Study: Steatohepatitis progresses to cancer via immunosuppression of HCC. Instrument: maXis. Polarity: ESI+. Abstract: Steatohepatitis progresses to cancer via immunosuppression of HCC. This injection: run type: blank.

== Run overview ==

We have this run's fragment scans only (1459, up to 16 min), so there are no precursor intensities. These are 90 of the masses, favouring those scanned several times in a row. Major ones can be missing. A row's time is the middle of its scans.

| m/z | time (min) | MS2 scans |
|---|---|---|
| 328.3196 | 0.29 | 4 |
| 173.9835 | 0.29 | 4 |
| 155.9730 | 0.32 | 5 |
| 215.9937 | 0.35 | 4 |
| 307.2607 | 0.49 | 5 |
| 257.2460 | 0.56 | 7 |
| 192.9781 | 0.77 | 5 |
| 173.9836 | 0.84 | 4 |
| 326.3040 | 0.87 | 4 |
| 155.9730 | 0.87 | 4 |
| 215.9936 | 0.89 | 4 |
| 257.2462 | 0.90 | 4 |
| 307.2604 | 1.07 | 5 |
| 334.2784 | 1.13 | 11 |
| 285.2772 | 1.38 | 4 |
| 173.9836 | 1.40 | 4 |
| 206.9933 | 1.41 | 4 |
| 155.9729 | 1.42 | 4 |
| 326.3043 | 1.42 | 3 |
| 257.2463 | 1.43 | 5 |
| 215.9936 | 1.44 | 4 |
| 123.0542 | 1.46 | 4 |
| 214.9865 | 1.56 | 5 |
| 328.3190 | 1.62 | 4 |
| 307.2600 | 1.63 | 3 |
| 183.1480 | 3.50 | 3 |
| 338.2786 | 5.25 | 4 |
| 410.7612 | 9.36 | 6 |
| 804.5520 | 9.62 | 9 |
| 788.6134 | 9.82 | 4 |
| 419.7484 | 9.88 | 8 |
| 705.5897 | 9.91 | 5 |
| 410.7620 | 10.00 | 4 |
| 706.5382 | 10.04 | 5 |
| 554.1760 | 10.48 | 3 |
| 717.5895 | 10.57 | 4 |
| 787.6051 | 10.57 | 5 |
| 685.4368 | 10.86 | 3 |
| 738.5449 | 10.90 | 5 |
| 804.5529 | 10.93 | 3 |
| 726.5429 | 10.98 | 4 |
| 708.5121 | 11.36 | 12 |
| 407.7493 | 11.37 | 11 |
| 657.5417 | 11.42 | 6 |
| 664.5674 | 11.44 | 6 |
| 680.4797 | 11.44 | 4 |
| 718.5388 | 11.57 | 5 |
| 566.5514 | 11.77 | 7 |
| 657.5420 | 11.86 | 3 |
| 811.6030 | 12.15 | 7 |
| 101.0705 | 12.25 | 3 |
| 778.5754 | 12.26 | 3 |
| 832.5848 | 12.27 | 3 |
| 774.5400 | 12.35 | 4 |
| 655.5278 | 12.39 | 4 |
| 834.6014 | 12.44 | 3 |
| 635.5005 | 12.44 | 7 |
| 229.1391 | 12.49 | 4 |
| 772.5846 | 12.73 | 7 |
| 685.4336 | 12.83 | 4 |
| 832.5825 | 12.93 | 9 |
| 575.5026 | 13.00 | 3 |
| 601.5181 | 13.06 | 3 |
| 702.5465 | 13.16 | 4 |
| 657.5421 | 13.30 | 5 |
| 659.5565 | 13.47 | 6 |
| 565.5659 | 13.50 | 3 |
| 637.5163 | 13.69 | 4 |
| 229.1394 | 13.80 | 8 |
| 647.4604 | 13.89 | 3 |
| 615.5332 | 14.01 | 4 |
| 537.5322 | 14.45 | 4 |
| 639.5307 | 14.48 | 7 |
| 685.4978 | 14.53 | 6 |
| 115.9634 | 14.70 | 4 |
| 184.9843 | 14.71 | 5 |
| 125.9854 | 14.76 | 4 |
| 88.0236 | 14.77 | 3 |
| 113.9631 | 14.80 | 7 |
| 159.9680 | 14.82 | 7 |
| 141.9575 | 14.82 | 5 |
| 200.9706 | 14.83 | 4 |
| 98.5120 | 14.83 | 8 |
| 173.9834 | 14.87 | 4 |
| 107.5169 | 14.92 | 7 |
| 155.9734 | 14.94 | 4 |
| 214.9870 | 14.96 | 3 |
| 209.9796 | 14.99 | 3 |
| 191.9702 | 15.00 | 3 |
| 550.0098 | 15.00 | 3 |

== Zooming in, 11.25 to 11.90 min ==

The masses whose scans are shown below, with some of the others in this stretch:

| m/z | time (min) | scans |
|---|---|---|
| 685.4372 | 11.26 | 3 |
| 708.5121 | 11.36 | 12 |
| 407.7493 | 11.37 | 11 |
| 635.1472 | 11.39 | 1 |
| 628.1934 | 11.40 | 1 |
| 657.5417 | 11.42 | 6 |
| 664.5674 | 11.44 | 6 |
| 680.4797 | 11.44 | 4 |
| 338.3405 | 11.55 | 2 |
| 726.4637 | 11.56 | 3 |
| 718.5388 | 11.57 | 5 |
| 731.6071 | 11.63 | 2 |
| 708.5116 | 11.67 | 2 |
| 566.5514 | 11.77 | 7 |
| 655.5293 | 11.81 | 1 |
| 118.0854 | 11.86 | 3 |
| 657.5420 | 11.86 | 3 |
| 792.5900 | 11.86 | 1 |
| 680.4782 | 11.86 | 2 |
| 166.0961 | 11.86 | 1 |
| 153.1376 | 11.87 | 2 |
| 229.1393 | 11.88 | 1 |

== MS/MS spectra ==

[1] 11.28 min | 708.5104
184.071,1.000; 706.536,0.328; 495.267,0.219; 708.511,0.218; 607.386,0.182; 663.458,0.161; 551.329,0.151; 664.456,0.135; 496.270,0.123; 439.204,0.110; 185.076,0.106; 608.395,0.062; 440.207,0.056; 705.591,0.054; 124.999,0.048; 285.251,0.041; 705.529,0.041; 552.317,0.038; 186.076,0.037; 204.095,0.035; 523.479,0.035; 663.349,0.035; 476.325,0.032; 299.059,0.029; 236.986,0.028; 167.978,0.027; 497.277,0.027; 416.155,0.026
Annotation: A weak lead: PS O-31:0, C37H74NO9P, [M+H]+. A better scan would help confirm this. Confidence 0.57.
Peak assignments: m/z 708.511 C37H75NO9P+ precursor; m/z 664.456 C34H67NO9P+ loss of C3H8; m/z 663.458 C35H68O9P+ loss of C2H7N; m/z 608.395 C30H59NO9P+; m/z 551.329 C27H52O9P+; m/z 496.270 C22H43NO9P+; m/z 495.267 C23H44O9P+; m/z 440.207 C18H35NO9P+; m/z 439.204 C19H36O9P+; m/z 184.071 C5H15NO4P+; m/z 124.999 C2H6O4P+

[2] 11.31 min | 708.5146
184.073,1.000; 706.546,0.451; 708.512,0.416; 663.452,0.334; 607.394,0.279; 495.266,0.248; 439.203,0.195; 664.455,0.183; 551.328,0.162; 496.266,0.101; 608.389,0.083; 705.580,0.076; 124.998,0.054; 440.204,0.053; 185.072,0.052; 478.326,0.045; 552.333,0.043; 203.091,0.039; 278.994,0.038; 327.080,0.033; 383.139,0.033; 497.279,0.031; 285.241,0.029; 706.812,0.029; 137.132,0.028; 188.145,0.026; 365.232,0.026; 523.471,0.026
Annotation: Best ion formula, uncertain: C37H75NO9P+. A better scan would help confirm this. Confidence 0.72.
Peak assignments: m/z 708.512 C37H75NO9P+ precursor; m/z 664.455 C34H67NO9P+ loss of C3H8; m/z 663.452 C35H68O9P+ loss of C2H7N; m/z 608.389 C30H59NO9P+; m/z 607.394 C31H60O9P+; m/z 496.266 C22H43NO9P+; m/z 495.266 C23H44O9P+; m/z 478.326 C24H49NO6P+; m/z 184.073 C5H15NO4P+; m/z 124.998 C2H6O4P+
Structure candidates for C37H75NO9P [M]+, most likely first: CCCCCCCCCCCCCCCC(=O)OCC(COP(=O)(O)OCC[N+](C)(C)C)OC(=O)CCCCCCCCCCCOC: 13%; not listed: 87%

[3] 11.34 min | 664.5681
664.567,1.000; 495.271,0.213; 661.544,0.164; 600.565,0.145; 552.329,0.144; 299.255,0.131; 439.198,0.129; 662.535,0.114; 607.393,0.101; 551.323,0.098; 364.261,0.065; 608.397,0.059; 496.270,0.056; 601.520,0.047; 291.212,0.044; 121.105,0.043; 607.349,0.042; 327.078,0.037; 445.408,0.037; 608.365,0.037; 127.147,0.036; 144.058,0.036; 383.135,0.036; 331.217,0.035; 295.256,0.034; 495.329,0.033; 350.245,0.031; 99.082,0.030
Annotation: By mass alone: 127.147 C9H19+.

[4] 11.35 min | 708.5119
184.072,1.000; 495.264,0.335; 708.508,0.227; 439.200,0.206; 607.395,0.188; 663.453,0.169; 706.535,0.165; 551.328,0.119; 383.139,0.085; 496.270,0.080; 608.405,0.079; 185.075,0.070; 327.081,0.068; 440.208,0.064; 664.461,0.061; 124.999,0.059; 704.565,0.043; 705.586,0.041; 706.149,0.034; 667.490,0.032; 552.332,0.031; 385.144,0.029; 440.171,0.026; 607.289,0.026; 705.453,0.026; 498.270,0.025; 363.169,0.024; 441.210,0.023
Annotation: Best ion formula, uncertain: C37H75NO9P+. A better scan would help confirm this. Confidence 0.71.
Peak assignments: m/z 708.508 C37H75NO9P+ precursor; m/z 664.461 C34H67NO9P+ loss of C3H8; m/z 663.453 C35H68O9P+ loss of C2H7N; m/z 607.395 C31H60O9P+; m/z 551.328 C27H52O9P+; m/z 440.208 C18H35NO9P+; m/z 184.072 C5H15NO4P+; m/z 124.999 C2H6O4P+
Structure candidates for C37H75NO9P [M]+, most likely first: CCCCCCCCCCCCCCCC(=O)OCC(COP(=O)(O)OCC[N+](C)(C)C)OC(=O)CCCCCCCCCCCOC: 13%; not listed: 87%

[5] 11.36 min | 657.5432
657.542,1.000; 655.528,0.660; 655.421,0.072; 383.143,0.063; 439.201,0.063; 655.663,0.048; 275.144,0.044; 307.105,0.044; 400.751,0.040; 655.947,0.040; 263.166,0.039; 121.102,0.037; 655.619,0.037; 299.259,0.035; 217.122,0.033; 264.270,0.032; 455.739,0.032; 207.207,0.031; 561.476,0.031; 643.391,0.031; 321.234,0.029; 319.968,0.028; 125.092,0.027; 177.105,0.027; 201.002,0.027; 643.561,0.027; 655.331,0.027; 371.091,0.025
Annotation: Best ion formula, uncertain: C40H74NaO5+. A better scan would help confirm this.

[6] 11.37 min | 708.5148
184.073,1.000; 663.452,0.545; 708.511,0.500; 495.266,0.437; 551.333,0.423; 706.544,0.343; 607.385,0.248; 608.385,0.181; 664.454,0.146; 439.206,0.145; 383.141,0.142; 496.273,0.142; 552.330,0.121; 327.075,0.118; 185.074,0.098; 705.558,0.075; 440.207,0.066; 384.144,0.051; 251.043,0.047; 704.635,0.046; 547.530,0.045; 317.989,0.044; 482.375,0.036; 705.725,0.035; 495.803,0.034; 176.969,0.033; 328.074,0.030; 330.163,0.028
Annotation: Best ion formula, uncertain: C37H75NO9P+. A better scan would help confirm this. Confidence 0.69.
Peak assignments: m/z 708.511 C37H75NO9P+ precursor; m/z 663.452 C35H68O9P+ loss of C2H7N; m/z 608.385 C30H59NO9P+; m/z 552.330 C26H51NO9P+; m/z 551.333 C27H52O9P+; m/z 495.266 C23H44O9P+; m/z 440.207 C18H35NO9P+; m/z 439.206 C19H36O9P+; m/z 184.073 C5H15NO4P+
Structure candidates for C37H75NO9P [M]+, most likely first: CCCCCCCCCCCCCCCC(=O)OCC(COP(=O)(O)OCC[N+](C)(C)C)OC(=O)CCCCCCCCCCCOC: 13%; not listed: 87%

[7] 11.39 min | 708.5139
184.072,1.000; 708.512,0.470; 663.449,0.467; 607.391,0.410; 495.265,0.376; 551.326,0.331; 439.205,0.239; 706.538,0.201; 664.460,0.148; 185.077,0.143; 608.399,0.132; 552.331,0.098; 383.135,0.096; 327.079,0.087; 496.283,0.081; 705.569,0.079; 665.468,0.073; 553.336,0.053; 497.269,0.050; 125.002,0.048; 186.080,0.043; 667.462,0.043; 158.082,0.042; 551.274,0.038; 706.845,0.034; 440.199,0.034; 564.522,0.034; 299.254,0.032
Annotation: Best ion formula, uncertain: C37H75NO9P+. A better scan would help confirm this. Confidence 0.68.
Peak assignments: m/z 708.512 C37H75NO9P+ precursor; m/z 665.468 C35H70O9P+ loss of C2H5N; m/z 664.460 C34H67NO9P+ loss of C3H8; m/z 607.391 C31H60O9P+; m/z 439.205 C19H36O9P+; m/z 184.072 C5H15NO4P+; m/z 158.082 C7H12NO3+
Structure candidates for C37H75NO9P [M]+, most likely first: CCCCCCCCCCCCCCCC(=O)OCC(COP(=O)(O)OCC[N+](C)(C)C)OC(=O)CCCCCCCCCCCOC: 13%; not listed: 87%

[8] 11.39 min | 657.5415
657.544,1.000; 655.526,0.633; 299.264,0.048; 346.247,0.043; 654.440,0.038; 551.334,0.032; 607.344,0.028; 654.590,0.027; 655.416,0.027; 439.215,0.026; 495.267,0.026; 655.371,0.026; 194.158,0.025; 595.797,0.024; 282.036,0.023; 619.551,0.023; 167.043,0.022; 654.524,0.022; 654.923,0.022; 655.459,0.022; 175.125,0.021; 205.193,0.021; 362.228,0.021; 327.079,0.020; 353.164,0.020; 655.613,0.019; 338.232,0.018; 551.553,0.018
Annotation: Best ion formula, uncertain: C40H74NaO5+. A better scan would help confirm this.

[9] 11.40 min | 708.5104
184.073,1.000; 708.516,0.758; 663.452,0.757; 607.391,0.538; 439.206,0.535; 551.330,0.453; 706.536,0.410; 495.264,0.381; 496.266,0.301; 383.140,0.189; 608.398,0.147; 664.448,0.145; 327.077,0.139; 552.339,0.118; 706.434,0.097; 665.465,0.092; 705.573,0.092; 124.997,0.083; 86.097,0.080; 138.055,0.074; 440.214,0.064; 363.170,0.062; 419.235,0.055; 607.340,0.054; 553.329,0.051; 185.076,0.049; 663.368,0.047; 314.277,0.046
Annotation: Best ion formula, uncertain: C37H75NO9P+. A better scan would help confirm this. Confidence 0.59.
Peak assignments: m/z 708.516 C37H75NO9P+ precursor; m/z 664.448 C34H67NO9P+ loss of C3H8; m/z 663.452 C35H68O9P+ loss of C2H7N; m/z 607.391 C31H60O9P+; m/z 551.330 C27H52O9P+; m/z 496.266 C22H43NO9P+; m/z 439.206 C19H36O9P+; m/z 363.170 C20H28O4P+; m/z 184.073 C5H15NO4P+; m/z 138.055 C7H8NO2+; m/z 86.097 C5H12N+
Structure candidates for C37H75NO9P [M]+, most likely first: CCCCCCCCCCCCCCCC(=O)OCC(COP(=O)(O)OCC[N+](C)(C)C)OC(=O)CCCCCCCCCCCOC: 11%; not listed: 89%

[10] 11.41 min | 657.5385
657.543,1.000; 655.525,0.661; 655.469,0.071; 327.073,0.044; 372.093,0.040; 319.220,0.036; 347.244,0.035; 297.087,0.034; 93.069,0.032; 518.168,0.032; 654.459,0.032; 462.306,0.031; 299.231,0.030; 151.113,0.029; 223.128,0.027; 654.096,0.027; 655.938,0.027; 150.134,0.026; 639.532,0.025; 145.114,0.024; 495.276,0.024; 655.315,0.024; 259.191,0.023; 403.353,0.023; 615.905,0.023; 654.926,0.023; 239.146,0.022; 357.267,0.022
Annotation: Best ion formula, uncertain: C40H74NaO5+. A better scan would help confirm this.

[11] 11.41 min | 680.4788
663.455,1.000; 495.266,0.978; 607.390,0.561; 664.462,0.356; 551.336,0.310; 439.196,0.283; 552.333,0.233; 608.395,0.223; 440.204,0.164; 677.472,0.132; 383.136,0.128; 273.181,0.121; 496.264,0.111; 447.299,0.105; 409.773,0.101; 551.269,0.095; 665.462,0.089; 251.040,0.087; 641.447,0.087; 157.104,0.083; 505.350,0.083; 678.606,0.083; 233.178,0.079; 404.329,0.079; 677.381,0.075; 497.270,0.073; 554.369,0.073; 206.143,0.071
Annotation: [M+NH4]+ of C42H63O4P, probably Tris(2,4-di-tert-butylphenyl)phosphate, CC(C)(C)c1ccc(OP(=O)(Oc2ccc(C(C)(C)C)cc2C(C)(C)C)Oc2ccc(C(C)(C)C)cc2C(C)(C)C)c(C(C)(C)C)c1. Confidence 0.79.
Peak assignments: m/z 663.455 C42H64O4P+ loss of NH3; m/z 607.390 C38H56O4P+ loss of C4H11N; m/z 496.264 C29H39NO4P+; m/z 495.266 C30H40O4P+; m/z 447.299 C27H44O3P+; m/z 383.136 C22H24O4P+
Structure candidates for C42H63O4P [M+NH4]+, most likely first: Tris(2,4-di-tert-butylphenyl)phosphate, CC(C)(C)c1ccc(OP(=O)(Oc2ccc(C(C)(C)C)cc2C(C)(C)C)Oc2ccc(C(C)(C)C)cc2C(C)(C)C)c(C(C)(C)C)c1: 79%; not listed: 21%

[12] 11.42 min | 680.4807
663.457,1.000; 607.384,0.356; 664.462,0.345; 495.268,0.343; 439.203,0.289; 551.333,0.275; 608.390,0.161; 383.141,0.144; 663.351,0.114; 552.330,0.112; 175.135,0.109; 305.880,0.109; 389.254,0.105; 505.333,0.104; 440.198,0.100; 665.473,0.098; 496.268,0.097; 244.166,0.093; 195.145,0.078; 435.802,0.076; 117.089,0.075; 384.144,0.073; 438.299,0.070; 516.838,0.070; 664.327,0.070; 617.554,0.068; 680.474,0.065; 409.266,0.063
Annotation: [M+NH4]+ of C42H63O4P; best candidate, uncertain: Tris(2,4-di-tert-butylphenyl)phosphate, CC(C)(C)c1ccc(OP(=O)(Oc2ccc(C(C)(C)C)cc2C(C)(C)C)Oc2ccc(C(C)(C)C)cc2C(C)(C)C)c(C(C)(C)C)c1. Confidence 0.54.
Peak assignments: m/z 680.474 C42H67NO4P+ precursor; m/z 663.457 C42H64O4P+ loss of NH3; m/z 551.333 C34H48O4P+; m/z 495.268 C30H40O4P+; m/z 440.198 C25H31NO4P+; m/z 439.203 C26H32O4P+; m/z 383.141 C22H24O4P+
Structure candidates for C42H63O4P [M+NH4]+, most likely first: Tris(2,4-di-tert-butylphenyl)phosphate, CC(C)(C)c1ccc(OP(=O)(Oc2ccc(C(C)(C)C)cc2C(C)(C)C)Oc2ccc(C(C)(C)C)cc2C(C)(C)C)c(C(C)(C)C)c1: 54%; not listed: 46%

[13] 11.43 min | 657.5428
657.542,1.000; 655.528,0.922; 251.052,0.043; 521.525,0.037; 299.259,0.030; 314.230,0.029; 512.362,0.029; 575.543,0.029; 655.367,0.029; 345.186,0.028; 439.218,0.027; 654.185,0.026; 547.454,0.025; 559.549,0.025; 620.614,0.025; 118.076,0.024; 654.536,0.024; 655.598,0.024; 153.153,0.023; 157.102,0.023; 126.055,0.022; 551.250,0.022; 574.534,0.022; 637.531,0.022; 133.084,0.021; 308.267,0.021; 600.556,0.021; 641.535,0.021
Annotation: Best ion formula, uncertain: C40H74NaO5+. A better scan would help confirm this.

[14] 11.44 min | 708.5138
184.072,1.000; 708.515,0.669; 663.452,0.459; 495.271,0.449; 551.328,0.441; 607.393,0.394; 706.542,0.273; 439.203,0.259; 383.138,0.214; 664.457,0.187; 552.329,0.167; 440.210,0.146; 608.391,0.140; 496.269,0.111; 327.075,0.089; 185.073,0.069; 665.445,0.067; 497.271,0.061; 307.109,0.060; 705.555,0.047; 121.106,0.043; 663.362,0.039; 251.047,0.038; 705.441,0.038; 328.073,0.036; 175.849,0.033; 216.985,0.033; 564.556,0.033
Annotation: Best ion formula, uncertain: C37H75NO9P+. A better scan would help confirm this. Confidence 0.64.
Peak assignments: m/z 708.515 C37H75NO9P+ precursor; m/z 663.452 C35H68O9P+ loss of C2H7N; m/z 608.391 C30H59NO9P+; m/z 607.393 C31H60O9P+; m/z 551.328 C27H52O9P+; m/z 496.269 C22H43NO9P+; m/z 495.271 C23H44O9P+; m/z 184.072 C5H15NO4P+
Structure candidates for C37H75NO9P [M]+, most likely first: CCCCCCCCCCCCCCCC(=O)OCC(COP(=O)(O)OCC[N+](C)(C)C)OC(=O)CCCCCCCCCCCOC: 11%; not listed: 89%

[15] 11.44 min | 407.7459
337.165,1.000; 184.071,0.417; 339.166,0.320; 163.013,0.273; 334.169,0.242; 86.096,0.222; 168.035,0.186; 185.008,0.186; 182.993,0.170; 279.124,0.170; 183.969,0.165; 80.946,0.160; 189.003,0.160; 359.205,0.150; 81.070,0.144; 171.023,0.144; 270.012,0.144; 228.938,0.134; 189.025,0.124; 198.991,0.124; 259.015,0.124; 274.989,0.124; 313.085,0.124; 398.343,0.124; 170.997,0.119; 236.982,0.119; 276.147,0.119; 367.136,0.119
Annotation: By mass alone: 86.096 C5H12N+, 81.070 C6H9+.

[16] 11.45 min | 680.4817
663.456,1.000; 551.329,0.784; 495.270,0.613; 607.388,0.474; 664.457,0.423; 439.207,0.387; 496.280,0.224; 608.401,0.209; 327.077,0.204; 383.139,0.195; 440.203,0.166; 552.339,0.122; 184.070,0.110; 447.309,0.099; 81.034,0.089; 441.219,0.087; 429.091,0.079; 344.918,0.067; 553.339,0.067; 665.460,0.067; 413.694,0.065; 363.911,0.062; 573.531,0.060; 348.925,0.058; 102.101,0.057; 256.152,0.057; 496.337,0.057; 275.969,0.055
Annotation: [M+NH4]+ of C42H63O4P; best candidate, uncertain: Tris(2,4-di-tert-butylphenyl)phosphate, CC(C)(C)c1ccc(OP(=O)(Oc2ccc(C(C)(C)C)cc2C(C)(C)C)Oc2ccc(C(C)(C)C)cc2C(C)(C)C)c(C(C)(C)C)c1. Confidence 0.63.
Peak assignments: m/z 663.456 C42H64O4P+ loss of NH3; m/z 607.388 C38H56O4P+ loss of C4H11N; m/z 553.339 C34H50O4P+; m/z 551.329 C34H48O4P+; m/z 495.270 C30H40O4P+; m/z 441.219 C26H34O4P+; m/z 439.207 C26H32O4P+; m/z 383.139 C22H24O4P+; m/z 81.034 C5H5O+
Structure candidates for C42H63O4P [M+NH4]+, most likely first: Tris(2,4-di-tert-butylphenyl)phosphate, CC(C)(C)c1ccc(OP(=O)(Oc2ccc(C(C)(C)C)cc2C(C)(C)C)Oc2ccc(C(C)(C)C)cc2C(C)(C)C)c(C(C)(C)C)c1: 63%; not listed: 37%

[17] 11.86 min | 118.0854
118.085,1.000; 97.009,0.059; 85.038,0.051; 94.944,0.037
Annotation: Best ion formula, uncertain: C5H12NO2+.

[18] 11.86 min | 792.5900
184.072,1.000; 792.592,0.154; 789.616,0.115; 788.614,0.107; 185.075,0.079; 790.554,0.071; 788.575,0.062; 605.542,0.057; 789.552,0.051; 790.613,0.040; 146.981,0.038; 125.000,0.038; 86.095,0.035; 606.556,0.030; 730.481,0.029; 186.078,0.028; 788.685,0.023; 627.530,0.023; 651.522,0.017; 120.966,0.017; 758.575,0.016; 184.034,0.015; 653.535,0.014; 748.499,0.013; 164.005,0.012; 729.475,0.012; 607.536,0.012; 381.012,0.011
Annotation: Ion C46H83NO7P+, likely [M+H]+ of C46H82NO7P; structure open. Confidence 0.87. Likely class: Glycerophospholipids.
Peak assignments: m/z 792.592 C46H83NO7P+ precursor; m/z 184.072 C5H15NO4P+

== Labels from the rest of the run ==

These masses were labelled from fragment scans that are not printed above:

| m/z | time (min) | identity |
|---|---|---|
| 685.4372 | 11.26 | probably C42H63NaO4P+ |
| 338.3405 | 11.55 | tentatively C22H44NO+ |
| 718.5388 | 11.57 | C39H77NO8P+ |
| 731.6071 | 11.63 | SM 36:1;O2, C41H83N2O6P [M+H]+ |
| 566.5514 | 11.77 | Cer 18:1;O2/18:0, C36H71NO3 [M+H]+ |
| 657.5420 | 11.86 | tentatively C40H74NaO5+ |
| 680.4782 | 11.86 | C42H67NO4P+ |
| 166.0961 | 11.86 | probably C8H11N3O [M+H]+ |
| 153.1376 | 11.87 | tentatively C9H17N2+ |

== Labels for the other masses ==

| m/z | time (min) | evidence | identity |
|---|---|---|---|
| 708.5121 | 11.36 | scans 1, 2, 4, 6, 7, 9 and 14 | tentatively PS O-31:0, C37H74NO9P [M+H]+ |
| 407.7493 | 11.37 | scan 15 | unlabelled |
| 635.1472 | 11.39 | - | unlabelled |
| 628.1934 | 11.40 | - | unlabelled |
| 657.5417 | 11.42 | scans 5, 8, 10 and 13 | tentatively C40H74NaO5+ |
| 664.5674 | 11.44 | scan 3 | unlabelled |
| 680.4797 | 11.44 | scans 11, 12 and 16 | likely Tris(2,4-di-tert-butylphenyl)phosphate, C42H63O4P [M+NH4]+, usually a lab contaminant |
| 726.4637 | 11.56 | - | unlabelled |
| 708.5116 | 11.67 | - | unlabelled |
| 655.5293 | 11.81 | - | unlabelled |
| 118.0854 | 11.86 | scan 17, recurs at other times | tentatively C5H12NO2+ (perhaps background, or a peak's tail) |
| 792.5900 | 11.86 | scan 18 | probably C46H82NO7P [M+H]+ |
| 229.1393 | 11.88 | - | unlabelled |